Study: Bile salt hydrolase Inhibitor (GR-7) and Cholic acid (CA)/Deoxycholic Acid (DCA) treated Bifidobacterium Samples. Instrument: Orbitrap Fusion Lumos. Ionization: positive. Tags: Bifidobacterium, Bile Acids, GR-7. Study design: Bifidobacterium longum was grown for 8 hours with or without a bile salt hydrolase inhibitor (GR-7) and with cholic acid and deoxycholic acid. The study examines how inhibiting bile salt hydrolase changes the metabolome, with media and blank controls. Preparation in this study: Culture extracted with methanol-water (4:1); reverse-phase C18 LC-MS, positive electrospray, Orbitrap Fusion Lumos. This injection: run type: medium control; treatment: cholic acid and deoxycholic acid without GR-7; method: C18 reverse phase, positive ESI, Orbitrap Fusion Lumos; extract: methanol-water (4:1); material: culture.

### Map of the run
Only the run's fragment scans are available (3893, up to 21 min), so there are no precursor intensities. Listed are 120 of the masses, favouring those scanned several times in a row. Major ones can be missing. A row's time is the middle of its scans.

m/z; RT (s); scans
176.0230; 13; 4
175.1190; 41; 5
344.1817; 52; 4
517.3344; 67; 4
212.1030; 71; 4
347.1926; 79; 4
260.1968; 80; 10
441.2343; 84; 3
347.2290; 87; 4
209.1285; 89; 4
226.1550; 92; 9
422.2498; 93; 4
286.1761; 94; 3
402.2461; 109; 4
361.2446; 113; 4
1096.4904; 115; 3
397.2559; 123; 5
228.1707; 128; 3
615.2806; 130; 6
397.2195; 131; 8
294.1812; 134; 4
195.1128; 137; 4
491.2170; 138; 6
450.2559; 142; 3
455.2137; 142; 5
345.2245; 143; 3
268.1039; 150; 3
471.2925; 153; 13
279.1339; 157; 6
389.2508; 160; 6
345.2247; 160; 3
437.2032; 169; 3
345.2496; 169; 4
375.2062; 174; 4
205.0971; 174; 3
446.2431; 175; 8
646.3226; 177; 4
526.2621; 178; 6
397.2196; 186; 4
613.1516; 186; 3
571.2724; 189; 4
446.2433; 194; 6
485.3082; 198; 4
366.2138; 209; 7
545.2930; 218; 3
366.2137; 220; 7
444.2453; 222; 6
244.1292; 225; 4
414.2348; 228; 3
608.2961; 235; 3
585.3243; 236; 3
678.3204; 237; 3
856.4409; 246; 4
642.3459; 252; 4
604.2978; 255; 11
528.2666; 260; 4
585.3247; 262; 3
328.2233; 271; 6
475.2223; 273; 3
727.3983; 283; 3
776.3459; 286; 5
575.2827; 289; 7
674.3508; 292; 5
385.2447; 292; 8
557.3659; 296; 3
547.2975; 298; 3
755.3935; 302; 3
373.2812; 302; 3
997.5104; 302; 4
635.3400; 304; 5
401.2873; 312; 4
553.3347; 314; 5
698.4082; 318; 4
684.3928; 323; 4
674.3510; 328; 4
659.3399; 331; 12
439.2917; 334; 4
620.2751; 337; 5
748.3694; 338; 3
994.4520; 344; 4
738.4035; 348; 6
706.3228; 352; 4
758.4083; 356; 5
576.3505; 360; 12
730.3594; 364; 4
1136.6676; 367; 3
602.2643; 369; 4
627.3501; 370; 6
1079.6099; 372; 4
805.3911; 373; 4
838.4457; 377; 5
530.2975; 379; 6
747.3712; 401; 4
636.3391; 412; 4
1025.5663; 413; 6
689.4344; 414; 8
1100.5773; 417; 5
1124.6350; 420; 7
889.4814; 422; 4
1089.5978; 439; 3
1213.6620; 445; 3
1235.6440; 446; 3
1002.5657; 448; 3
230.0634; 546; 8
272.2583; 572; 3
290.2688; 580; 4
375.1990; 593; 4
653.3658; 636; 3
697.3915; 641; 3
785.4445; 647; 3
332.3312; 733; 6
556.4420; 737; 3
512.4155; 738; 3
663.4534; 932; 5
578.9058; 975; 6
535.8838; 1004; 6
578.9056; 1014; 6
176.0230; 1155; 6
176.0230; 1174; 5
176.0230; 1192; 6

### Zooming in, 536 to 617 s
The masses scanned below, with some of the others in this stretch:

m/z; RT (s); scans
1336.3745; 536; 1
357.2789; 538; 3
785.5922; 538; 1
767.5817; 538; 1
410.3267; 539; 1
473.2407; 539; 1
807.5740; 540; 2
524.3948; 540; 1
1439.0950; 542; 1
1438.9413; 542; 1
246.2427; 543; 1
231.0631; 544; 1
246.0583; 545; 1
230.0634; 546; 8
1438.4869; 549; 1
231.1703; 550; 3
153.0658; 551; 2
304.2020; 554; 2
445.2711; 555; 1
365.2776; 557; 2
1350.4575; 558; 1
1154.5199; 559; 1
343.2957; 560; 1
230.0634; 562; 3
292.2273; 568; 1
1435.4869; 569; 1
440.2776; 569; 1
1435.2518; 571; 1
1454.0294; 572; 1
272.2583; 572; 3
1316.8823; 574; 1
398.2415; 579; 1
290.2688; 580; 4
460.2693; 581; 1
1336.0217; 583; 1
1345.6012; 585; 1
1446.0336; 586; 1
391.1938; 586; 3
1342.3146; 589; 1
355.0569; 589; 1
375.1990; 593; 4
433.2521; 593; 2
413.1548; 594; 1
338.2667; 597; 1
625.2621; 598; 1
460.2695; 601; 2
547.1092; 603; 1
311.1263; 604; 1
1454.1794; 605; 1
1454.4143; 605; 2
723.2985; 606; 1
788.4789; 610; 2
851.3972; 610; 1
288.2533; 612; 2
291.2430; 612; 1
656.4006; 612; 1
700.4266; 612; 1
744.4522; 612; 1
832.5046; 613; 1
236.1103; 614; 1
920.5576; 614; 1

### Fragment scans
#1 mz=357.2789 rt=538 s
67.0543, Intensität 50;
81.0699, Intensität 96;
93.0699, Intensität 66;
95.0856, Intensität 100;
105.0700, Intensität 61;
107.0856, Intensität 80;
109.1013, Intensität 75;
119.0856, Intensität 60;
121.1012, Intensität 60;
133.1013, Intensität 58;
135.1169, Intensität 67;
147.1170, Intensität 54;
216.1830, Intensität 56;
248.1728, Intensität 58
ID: Composition C24H37O2+; not identified further. Class: Steroids and steroid derivatives. May be an in-source fragment.
Fragment ions:
  67.0543: C5H7+
  81.0699: C6H9+
  93.0699: C7H9+
  95.0856: C7H11+
  105.0700: C8H9+
  107.0856: C8H11+
  109.1013: C8H13+
  119.0856: C9H11+
  121.1012: C9H13+
  133.1013: C10H13+
  135.1169: C10H15+
  147.1170: C11H15+

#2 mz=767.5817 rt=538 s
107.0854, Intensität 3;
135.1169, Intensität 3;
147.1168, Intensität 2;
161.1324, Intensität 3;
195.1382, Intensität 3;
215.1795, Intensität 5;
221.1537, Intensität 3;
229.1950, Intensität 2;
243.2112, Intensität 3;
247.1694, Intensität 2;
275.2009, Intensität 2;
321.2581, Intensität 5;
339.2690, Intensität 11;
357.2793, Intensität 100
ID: [M+H]+ of C48H78O7; a weak lead is CC(CCC(=O)OC1CCC2(C)C(CCC3C2CC(O)C2(C)C(C(C)CCC(=O)O)CCC32)C1)C1CCC2C3CCC4CC(O)CCC4(C)C3CC(O)C12C or something close to it. Class: Steroids and steroid derivatives.
Fragment ions:
  215.1795: C16H23+
  321.2581: C24H33+
  357.2793: C24H37O2+

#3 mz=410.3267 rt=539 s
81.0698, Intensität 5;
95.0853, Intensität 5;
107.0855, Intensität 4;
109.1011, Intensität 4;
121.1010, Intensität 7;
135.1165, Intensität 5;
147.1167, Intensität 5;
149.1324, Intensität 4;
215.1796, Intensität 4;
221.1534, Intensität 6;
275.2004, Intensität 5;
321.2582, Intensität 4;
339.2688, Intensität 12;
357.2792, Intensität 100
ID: ChenoDeoxyCholic acid, CC(CCC(=O)O)C1CCC2C3C(O)CC4CC(O)CCC4(C)C3CCC12C or a close isomer (C24H40O4, [M+NH4]+). Class: Steroids and steroid derivatives.
Fragment ions:
  81.0698: C6H9+
  95.0853: C7H11+
  121.1010: C9H13+
  135.1165: C10H15+
  147.1167: C11H15+
  149.1324: C11H17+
  215.1796: C16H23+
  221.1534: C14H21O2+ (loss of C10H23NO2)
  321.2582: C24H33+
  339.2688: C24H35O+
  357.2792: C24H37O2+ (loss of 2 H2O + NH3)

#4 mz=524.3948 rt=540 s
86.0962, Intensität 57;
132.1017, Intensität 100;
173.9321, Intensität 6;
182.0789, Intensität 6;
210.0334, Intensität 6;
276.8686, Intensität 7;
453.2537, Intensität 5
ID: Formula candidates: C30H54NO6+ 0.73. Under C30H54NO6+: fragments: 132.1017 C6H14NO2+, 86.0962 C5H12N+.

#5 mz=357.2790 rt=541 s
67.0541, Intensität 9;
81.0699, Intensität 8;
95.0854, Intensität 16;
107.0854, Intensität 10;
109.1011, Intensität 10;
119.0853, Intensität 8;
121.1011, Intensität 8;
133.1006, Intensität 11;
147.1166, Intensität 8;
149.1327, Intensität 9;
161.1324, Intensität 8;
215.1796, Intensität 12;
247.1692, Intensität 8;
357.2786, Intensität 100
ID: Comes out with scan 3, and together they fit one molecule, C24H40O4, as [M+NH4]+ there and [M+H-2H2O]+ here. So this ion is probably C24H37O2+.
Fragment ions:
  67.0541: C5H7+
  81.0699: C6H9+
  95.0854: C7H11+
  107.0854: C8H11+
  109.1011: C8H13+
  119.0853: C9H11+
  121.1011: C9H13+
  133.1006: C10H13+
  147.1166: C11H15+
  149.1327: C11H17+
  161.1324: C12H17+ (loss of C12H20O2)
  215.1796: C16H23+ (loss of C8H14O2)
  247.1692: C16H23O2+ (loss of C8H14)
  357.2786: precursor

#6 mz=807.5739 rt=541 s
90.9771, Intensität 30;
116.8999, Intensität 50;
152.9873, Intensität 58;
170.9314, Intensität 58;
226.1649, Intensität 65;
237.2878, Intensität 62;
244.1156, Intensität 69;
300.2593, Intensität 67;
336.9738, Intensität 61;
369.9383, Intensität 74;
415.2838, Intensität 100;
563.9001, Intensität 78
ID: Comes out with scan 3, and the two masses fit one molecule, C24H40O4, as [M+NH4]+ there and [2M+Na]+ here. That would make the ion C48H80NaO8+.

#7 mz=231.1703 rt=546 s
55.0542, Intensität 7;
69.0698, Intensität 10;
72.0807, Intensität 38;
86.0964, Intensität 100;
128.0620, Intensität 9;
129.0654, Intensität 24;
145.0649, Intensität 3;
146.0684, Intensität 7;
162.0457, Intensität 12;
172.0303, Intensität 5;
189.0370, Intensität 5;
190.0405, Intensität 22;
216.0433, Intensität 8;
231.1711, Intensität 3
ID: C11H23N2O3+; most likely C11H22N2O3 as [M+H]+. No structure assigned.
Fragment ions:
  55.0542: C4H7+ (loss of C7H16N2O3)
  69.0698: C5H9+ (loss of C6H14N2O3)
  72.0807: C4H10N+ (loss of C7H13NO3)
  86.0964: C5H12N+ (loss of C6H11NO3)
  129.0654: C5H9N2O2+ (loss of C6H14O)
  231.1711: precursor

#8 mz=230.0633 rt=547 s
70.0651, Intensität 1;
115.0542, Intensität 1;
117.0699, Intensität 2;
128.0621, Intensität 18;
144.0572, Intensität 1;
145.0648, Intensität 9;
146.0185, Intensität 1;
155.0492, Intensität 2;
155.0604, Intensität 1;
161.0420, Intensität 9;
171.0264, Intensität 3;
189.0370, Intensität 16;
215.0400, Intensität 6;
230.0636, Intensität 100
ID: Composition C13H12NOS+; not identified further. Class: Benzothiazoles.
Fragment ions:
  115.0542: C9H7+ (loss of C4H5NOS)
  117.0699: C9H9+ (loss of C4H3NOS)
  128.0621: C10H8+•
  145.0648: C10H9O+ (loss of C3H3NS)
  155.0492: C11H7O+ (loss of C2H5NS)
  161.0420: C10H9S+ (loss of C3H3NO)
  171.0264: C11H7S+ (loss of C2H5NO)
  189.0370: C11H9OS+ (loss of C2H3N)
  215.0400: C12H9NOS+•
  230.0636: precursor

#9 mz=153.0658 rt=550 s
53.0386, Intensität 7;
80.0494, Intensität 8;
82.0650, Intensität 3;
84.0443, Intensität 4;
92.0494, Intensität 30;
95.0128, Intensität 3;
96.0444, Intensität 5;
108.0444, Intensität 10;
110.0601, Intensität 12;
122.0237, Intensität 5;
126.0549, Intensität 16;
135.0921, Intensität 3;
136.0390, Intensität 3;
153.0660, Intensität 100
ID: N1-Methyl-2-pyridone-5-carboxamide, Cn1cc(C(N)=O)ccc1=O or a close isomer (C7H8N2O2, [M+H]+).
Fragment ions:
  53.0386: C4H5+ (loss of C3H4N2O2)
  80.0494: C5H6N+ (loss of C2H3NO2)
  82.0650: C5H8N+ (loss of C2HNO2)
  84.0443: C4H6NO+ (loss of C3H3NO)
  92.0494: C6H6N+ (loss of CH3NO2)
  95.0128: C5H3O2+ (loss of C2H6N2)
  96.0444: C5H6NO+ (loss of C2H3NO)
  108.0444: C6H6NO+ (loss of CH3NO)
  110.0601: C6H8NO+ (loss of HNCO)
  122.0237: C6H4NO2+ (loss of CH5N)
  126.0549: C6H8NO2+ (loss of HCN)
  136.0390: C7H6NO2+ (loss of NH3)
  153.0660: precursor
Structure candidates for C7H8N2O2 [M+H]+, most likely first:
  N1-Methyl-2-pyridone-5-carboxamide, Cn1cc(C(N)=O)ccc1=O, p=0.48
  none of these, p=0.52

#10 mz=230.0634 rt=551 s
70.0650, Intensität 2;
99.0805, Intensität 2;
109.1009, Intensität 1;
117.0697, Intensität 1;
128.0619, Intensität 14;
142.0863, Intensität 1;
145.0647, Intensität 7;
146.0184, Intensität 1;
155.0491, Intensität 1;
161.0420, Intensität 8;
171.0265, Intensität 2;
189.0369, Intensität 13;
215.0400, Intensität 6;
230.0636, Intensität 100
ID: Composition C13H12NOS+; not identified further. Class: Benzothiazoles.
Fragment ions:
  117.0697: C9H9+ (loss of C4H3NOS)
  128.0619: C10H8+•
  145.0647: C10H9O+ (loss of C3H3NS)
  155.0491: C11H7O+ (loss of C2H5NS)
  161.0420: C10H9S+ (loss of C3H3NO)
  171.0265: C11H7S+ (loss of C2H5NO)
  189.0369: C11H9OS+ (loss of C2H3N)
  215.0400: C12H9NOS+•
  230.0636: precursor

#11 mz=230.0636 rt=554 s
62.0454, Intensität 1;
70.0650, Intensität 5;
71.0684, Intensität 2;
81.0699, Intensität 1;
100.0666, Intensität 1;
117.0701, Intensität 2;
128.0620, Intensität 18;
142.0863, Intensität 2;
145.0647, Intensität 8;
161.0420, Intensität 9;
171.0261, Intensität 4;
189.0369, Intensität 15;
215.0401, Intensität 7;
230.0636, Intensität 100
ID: Composition C13H12NOS+; not identified further.
Fragment ions:
  117.0701: C9H9+ (loss of C4H3NOS)
  128.0620: C10H8+•
  145.0647: C10H9O+ (loss of C3H3NS)
  161.0420: C10H9S+ (loss of C3H3NO)
  171.0261: C11H7S+ (loss of C2H5NO)
  189.0369: C11H9OS+ (loss of C2H3N)
  215.0401: C12H9NOS+•
  230.0636: precursor

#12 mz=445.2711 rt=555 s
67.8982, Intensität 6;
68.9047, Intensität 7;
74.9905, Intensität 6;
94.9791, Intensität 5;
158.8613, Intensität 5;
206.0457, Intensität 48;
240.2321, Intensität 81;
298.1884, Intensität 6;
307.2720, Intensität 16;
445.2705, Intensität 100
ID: [M+Na]+ of C20H42N2O5S; probably CCCCCCCCCCCC(=O)NCCC[N+](C)(C)CC(O)CS(=O)(=O)[O-] or a near isomer. Class: Fatty Acyls.
Fragment ions:
  74.9905: C2H3OS+
  94.9791: CH3O3S+
  206.0457: C5H13NNaO4S+
  240.2321: C15H30NO+
  307.2720: C17H36N2NaO+ (loss of C3H6O4S)
  445.2705: precursor

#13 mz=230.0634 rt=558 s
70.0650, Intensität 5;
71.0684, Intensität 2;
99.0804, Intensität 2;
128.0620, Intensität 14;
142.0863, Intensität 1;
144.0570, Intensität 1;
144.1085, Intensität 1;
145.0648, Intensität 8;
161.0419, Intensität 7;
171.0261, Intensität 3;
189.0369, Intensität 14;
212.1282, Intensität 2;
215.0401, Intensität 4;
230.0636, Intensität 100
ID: Composition C13H12NOS+; not identified further.
Fragment ions:
  128.0620: C10H8+•
  144.0570: C10H8O+•
  145.0648: C10H9O+ (loss of C3H3NS)
  161.0419: C10H9S+ (loss of C3H3NO)
  171.0261: C11H7S+ (loss of C2H5NO)
  189.0369: C11H9OS+ (loss of C2H3N)
  215.0401: C12H9NOS+•
  230.0636: precursor

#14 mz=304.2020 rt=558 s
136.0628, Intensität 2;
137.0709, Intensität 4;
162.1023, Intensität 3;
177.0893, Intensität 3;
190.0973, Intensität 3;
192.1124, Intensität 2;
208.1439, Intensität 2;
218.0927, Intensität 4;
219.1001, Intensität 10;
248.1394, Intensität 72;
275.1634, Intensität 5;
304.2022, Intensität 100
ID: C17H26N3O2+; most likely C17H25N3O2 as [M+H]+. No structure assigned.
Fragment ions:
  137.0709: C7H9N2O+ (loss of C10H17NO)
  190.0973: C10H12N3O+ (loss of C7H14O)
  218.0927: C11H12N3O2+ (loss of C6H14)
  219.1001: C11H13N3O2+•
  248.1394: C13H18N3O2+ (loss of C4H8)
  304.2022: precursor

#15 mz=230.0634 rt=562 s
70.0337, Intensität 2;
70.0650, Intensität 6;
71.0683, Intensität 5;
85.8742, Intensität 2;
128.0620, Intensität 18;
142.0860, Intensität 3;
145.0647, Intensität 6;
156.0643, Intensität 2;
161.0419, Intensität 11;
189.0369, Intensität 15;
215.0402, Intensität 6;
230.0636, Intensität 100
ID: Composition C13H12NOS+; not identified further.
Fragment ions:
  128.0620: C10H8+•
  145.0647: C10H9O+ (loss of C3H3NS)
  161.0419: C10H9S+ (loss of C3H3NO)
  189.0369: C11H9OS+ (loss of C2H3N)
  215.0402: C12H9NOS+•
  230.0636: precursor

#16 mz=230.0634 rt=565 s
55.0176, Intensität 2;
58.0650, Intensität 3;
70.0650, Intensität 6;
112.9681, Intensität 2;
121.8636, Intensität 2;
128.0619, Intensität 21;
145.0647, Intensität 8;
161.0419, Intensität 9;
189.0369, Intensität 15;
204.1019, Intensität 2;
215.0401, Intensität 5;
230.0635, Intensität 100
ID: Composition C13H12NOS+; not identified further.
Fragment ions:
  55.0176: C3H3O+ (loss of C10H9NS)
  128.0619: C10H8+•
  145.0647: C10H9O+ (loss of C3H3NS)
  161.0419: C10H9S+ (loss of C3H3NO)
  189.0369: C11H9OS+ (loss of C2H3N)
  215.0401: C12H9NOS+•
  230.0635: precursor

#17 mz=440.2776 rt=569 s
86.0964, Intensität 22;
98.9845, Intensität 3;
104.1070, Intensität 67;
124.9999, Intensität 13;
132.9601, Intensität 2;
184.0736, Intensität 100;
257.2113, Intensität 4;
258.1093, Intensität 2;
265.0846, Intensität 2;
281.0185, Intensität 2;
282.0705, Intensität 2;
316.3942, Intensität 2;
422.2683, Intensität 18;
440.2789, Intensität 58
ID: [M+H]+ of LPC 12:0, C20H42NO7P (rule-based lipid annotation).
Fragment ions:
  86.0964: C5H12N+
  104.1070: C5H14NO+
  124.9999: C2H6O4P+
  184.0736: C5H15NO4P+
  257.2113: C15H29O3+ (loss of C5H14NO4P)
  440.2789: precursor

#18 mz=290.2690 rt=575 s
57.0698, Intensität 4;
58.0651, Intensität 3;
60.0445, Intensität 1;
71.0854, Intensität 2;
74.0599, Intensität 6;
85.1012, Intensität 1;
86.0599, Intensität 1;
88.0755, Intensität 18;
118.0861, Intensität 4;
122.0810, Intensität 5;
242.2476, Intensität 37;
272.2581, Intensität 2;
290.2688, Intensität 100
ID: C16H36NO3+; most likely C16H35NO3 as [M+H]+. No structure assigned. Class: Organonitrogen compounds.
Fragment ions:
  57.0698: C4H9+
  58.0651: C3H8N+
  71.0854: C5H11+
  74.0599: C3H8NO+
  88.0755: C4H10NO+
  118.0861: C5H12NO2+ (loss of C11H24O)
  122.0810: C4H12NO3+ (loss of C12H24)
  242.2476: C15H32NO+ (loss of CH4O2)
  272.2581: C16H34NO2+ (loss of H2O)
  290.2688: precursor
Structure candidates for C16H35NO3 [M+H]+, most likely first:
  N,N-bis(2-hydroxyethyl)dodecan-1-amine oxide, CCCCCCCCCCCC[N+]([O-])(CCO)CCO, p=0.49
  none of these, p=0.51

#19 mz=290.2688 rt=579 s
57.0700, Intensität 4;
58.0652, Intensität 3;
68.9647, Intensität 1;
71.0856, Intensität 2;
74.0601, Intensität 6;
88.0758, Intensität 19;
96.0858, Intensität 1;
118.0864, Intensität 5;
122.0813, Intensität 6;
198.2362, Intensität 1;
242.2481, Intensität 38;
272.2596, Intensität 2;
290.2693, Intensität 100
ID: C16H36NO3+; most likely C16H35NO3 as [M+H]+. No structure assigned.
Fragment ions:
  57.0700: C4H9+
  58.0652: C3H8N+
  71.0856: C5H11+
  74.0601: C3H8NO+
  88.0758: C4H10NO+
  118.0864: C5H12NO2+ (loss of C11H24O)
  122.0813: C4H12NO3+ (loss of C12H24)
  242.2481: C15H32NO+ (loss of CH4O2)
  290.2693: precursor
Structure candidates for C16H35NO3 [M+H]+, most likely first:
  N,N-bis(2-hydroxyethyl)dodecan-1-amine oxide, CCCCCCCCCCCC[N+]([O-])(CCO)CCO, p=0.49
  none of these, p=0.51

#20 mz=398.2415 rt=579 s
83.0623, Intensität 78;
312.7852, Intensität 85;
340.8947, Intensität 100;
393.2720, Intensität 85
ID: Composition C21H33N3NaO3+; not identified further. This ion alone may not settle the call. Some main peaks are unassigned, so the spectrum may be mixed.

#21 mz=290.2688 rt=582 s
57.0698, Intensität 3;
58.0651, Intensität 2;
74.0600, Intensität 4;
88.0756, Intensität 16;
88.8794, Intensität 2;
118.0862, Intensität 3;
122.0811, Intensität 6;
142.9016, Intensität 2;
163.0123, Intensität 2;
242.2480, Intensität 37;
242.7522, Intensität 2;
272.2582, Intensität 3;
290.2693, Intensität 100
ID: Composition C16H36NO3+; not identified further. Class: Organonitrogen compounds.
Fragment ions:
  57.0698: C4H9+
  58.0651: C3H8N+
  74.0600: C3H8NO+
  88.0756: C4H10NO+
  118.0862: C5H12NO2+ (loss of C11H24O)
  122.0811: C4H12NO3+ (loss of C12H24)
  242.2480: C15H32NO+ (loss of CH4O2)
  272.2582: C16H34NO2+ (loss of H2O)
  290.2693: precursor

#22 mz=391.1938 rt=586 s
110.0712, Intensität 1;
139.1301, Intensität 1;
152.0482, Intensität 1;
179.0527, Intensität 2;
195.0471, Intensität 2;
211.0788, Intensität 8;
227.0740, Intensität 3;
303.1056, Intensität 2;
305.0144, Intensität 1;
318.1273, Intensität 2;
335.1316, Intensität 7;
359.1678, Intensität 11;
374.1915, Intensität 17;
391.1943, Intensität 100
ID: Mass differences fit CH4O to 359.1678, C4H8 to 335.1316. Formula candidates: C22H31O4S+ 0.52. Under C22H31O4S+: assigned product ions: 359.1678 C21H27O3S+, 335.1316 C18H23O4S+, 303.1056 C17H19O3S+, 227.0740 C11H15O3S+, 211.0788 C11H15O2S+, 195.0471 C10H11O2S+, 179.0527 C10H11OS+.

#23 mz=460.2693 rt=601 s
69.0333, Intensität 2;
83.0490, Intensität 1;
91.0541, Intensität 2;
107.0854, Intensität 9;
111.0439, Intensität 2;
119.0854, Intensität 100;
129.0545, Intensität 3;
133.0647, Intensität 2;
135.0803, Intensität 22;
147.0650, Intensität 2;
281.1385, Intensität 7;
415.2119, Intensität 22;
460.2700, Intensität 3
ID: Formula only (level 4): ion C26H38NO6+; adduct uncertain.
Fragment ions:
  107.0854: C8H11+
  119.0854: C9H11+
  135.0803: C9H11O+
  281.1385: C15H21O5+ (loss of C11H17NO)
  415.2119: C24H31O6+ (loss of C2H7N)
  460.2700: precursor

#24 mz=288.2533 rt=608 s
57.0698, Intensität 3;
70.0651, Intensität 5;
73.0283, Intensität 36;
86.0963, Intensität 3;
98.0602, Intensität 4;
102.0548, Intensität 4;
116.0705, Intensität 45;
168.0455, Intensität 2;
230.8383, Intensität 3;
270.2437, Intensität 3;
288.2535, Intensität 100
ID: Composition C16H34NO3+; not identified further.
Fragment ions:
  57.0698: C4H9+
  70.0651: C4H8N+
  73.0283: C3H5O2+
  86.0963: C5H12N+
  98.0602: C5H8NO+
  102.0548: C4H8NO2+ (loss of C12H26O)
  116.0705: C5H10NO2+ (loss of C11H24O)
  288.2535: precursor

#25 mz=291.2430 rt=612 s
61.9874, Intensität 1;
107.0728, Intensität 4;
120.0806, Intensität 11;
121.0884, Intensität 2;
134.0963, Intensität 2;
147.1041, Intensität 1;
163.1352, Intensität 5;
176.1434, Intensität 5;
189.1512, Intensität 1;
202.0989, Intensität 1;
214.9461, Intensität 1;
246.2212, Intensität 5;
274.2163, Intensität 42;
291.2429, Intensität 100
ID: C18H31N2O+; most likely C18H30N2O as [M+H]+. No structure assigned.
Fragment ions:
  120.0806: C8H10N+ (loss of C10H21NO)
  134.0963: C9H12N+ (loss of C9H19NO)
  163.1352: C11H17N+•
  176.1434: C12H18N+ (loss of C6H13NO)
  246.2212: C17H28N+ (loss of CH3NO)
  274.2163: C18H28NO+ (loss of NH3)
  291.2429: precursor

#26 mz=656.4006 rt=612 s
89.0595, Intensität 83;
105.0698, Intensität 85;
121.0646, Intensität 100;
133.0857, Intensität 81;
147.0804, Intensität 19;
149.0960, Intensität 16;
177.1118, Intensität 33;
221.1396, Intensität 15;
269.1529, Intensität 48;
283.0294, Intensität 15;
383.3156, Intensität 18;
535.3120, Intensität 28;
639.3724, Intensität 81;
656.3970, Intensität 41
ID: C34H58NO11+; most likely C34H54O11 as [M+NH4]+. No structure assigned.
Fragment ions:
  89.0595: C4H9O2+
  105.0698: C8H9+
  121.0646: C8H9O+
  133.0857: C6H13O3+
  147.0804: C10H11O+
  149.0960: C10H13O+
  177.1118: C8H17O4+
  269.1529: C18H21O2+
  283.0294: C8H11O11+
  383.3156: C23H43O4+
  535.3120: C26H47O11+ (loss of C8H11N)
  639.3724: C34H55O11+ (loss of NH3)
  656.3970: precursor
Structure candidates for C34H54O11 [M+NH4]+, most likely first:
  CC(c1ccccc1)c1ccc(OCCOCCOCCOCCOCCOCCOCCOCCOCCOCCO)cc1 (in silico), p=0.11
  none of these, p=0.89

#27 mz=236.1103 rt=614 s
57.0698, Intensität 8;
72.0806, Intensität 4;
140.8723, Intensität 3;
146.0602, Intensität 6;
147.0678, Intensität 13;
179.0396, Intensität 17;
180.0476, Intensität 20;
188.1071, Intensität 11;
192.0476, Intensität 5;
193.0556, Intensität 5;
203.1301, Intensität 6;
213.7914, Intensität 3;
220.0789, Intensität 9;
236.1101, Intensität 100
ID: C13H18NOS+; most likely C13H17NOS as [M+H]+. No structure assigned.
Fragment ions:
  57.0698: C4H9+ (loss of C9H9NOS)
  72.0806: C4H10N+ (loss of C9H8OS)
  146.0602: C9H8NO+ (loss of C4H10S)
  147.0678: C9H9NO+•
  179.0396: C9H9NOS+•
  180.0476: C9H10NOS+ (loss of C4H8)
  188.1071: C12H14NO+ (loss of CH4S)
  192.0476: C10H10NOS+ (loss of C3H8)
  193.0556: C10H11NOS+•
  203.1301: C13H17NO+•
  220.0789: C12H14NOS+ (loss of CH4)
  236.1101: precursor

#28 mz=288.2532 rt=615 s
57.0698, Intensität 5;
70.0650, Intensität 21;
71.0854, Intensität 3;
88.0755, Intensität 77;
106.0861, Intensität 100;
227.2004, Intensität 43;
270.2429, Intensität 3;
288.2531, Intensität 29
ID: [M+H]+ of Lauryl diethanolamide (C16H33NO3); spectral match. CCCCCCCCCCCC(=O)N(CCO)CCO Chain, branch and double-bond positions are not determined.
Fragment ions:
  57.0698: C4H9+
  70.0650: C4H8N+
  71.0854: C5H11+
  88.0755: C4H10NO+
  106.0861: C4H12NO2+ (loss of C12H22O)
  227.2004: C14H27O2+ (loss of C2H7NO)
  270.2429: C16H32NO2+ (loss of H2O)
  288.2531: precursor

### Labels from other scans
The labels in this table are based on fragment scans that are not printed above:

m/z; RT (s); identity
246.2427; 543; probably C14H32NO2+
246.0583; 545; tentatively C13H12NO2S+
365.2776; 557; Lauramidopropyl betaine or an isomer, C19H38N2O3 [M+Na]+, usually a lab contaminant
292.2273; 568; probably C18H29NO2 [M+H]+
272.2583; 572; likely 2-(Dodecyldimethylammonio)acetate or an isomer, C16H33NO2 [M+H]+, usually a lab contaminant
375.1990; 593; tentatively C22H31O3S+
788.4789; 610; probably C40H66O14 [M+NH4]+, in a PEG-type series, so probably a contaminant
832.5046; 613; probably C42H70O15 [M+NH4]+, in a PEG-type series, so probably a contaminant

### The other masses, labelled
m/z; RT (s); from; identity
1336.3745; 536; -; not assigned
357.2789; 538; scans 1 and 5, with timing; probably [M+H-2H2O]+ of the molecule that gives 410.3267 (ChenoDeoxyCholic acid or an isomer)
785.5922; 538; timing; probably [2M+H]+ of the molecule that gives 410.3267 (ChenoDeoxyCholic acid or an isomer)
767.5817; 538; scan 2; tentatively CC(CCC(=O)OC1CCC2(C)C(CCC3C2CC(O)C2(C)C(C(C)CCC(=O)O)CCC32)C1)C1CCC2C3CCC4CC(O)CCC4(C)C3CC(O)C12C or an isomer, C48H78O7 [M+H]+
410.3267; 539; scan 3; ChenoDeoxyCholic acid or an isomer, C24H40O4 [M+NH4]+
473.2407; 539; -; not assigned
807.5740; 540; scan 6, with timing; probably [2M+Na]+ of the molecule that gives 410.3267 (ChenoDeoxyCholic acid or an isomer)
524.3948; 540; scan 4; not assigned
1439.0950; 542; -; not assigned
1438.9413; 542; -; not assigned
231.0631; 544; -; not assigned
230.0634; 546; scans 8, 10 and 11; C13H12NOS+
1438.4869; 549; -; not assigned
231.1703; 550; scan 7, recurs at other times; probably C11H22N2O3 [M+H]+ (perhaps background, or a peak's tail)
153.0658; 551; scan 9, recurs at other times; N1-Methyl-2-pyridone-5-carboxamide or an isomer, C7H8N2O2 [M+H]+ (perhaps background, or a peak's tail)
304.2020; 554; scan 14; probably C17H25N3O2 [M+H]+
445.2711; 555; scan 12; likely CCCCCCCCCCCC(=O)NCCC[N+](C)(C)CC(O)CS(=O)(=O)[O-] or an isomer, C20H42N2O5S [M+Na]+, usually a lab contaminant
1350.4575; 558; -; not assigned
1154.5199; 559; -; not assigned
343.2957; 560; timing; probably [M+H]+ of the molecule that gives 365.2776 (Lauramidopropyl betaine or an isomer), usually a lab contaminant
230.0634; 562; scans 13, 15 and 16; C13H12NOS+
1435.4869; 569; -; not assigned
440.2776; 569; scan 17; LPC 12:0, C20H42NO7P [M+H]+
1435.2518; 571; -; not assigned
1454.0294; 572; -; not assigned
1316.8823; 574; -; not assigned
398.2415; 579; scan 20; probably C21H33N3NaO3+ (the spectrum may be mixed)
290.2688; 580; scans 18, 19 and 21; probably C16H35NO3 [M+H]+
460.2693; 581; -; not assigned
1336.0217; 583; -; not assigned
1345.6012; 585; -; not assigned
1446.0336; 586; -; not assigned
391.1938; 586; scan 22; not assigned
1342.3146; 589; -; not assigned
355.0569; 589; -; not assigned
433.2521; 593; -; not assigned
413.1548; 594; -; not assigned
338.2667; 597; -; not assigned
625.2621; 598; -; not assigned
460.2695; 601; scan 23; C26H38NO6+
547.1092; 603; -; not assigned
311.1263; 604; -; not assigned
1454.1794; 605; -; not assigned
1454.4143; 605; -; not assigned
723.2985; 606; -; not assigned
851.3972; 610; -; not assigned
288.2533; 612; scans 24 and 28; putatively Lauryl diethanolamide or an isomer, C16H33NO3 [M+H]+, usually a lab contaminant
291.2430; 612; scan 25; probably C18H30N2O [M+H]+
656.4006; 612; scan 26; probably C34H54O11 [M+NH4]+, in a PEG-type series, so probably a contaminant
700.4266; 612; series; likely an ethoxylated polymer, in a series 44.026 Da apart in neutral mass
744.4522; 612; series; likely an ethoxylated polymer, in a series 44.026 Da apart in neutral mass
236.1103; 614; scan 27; probably C13H17NOS [M+H]+
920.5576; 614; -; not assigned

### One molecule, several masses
- At 539 s, 4 masses probably come from one molecule, ChenoDeoxyCholic acid or an isomer (C24H40O4): 410.3267 [M+NH4]+, 357.2789 [M+H-2H2O]+, 785.5922 [2M+H]+ and 807.5740 [2M+Na]+.
- At 557 s, 2 masses probably come from one molecule, Lauramidopropyl betaine or an isomer (C19H38N2O3), usually a lab contaminant: 365.2776 [M+Na]+ and 343.2957 [M+H]+.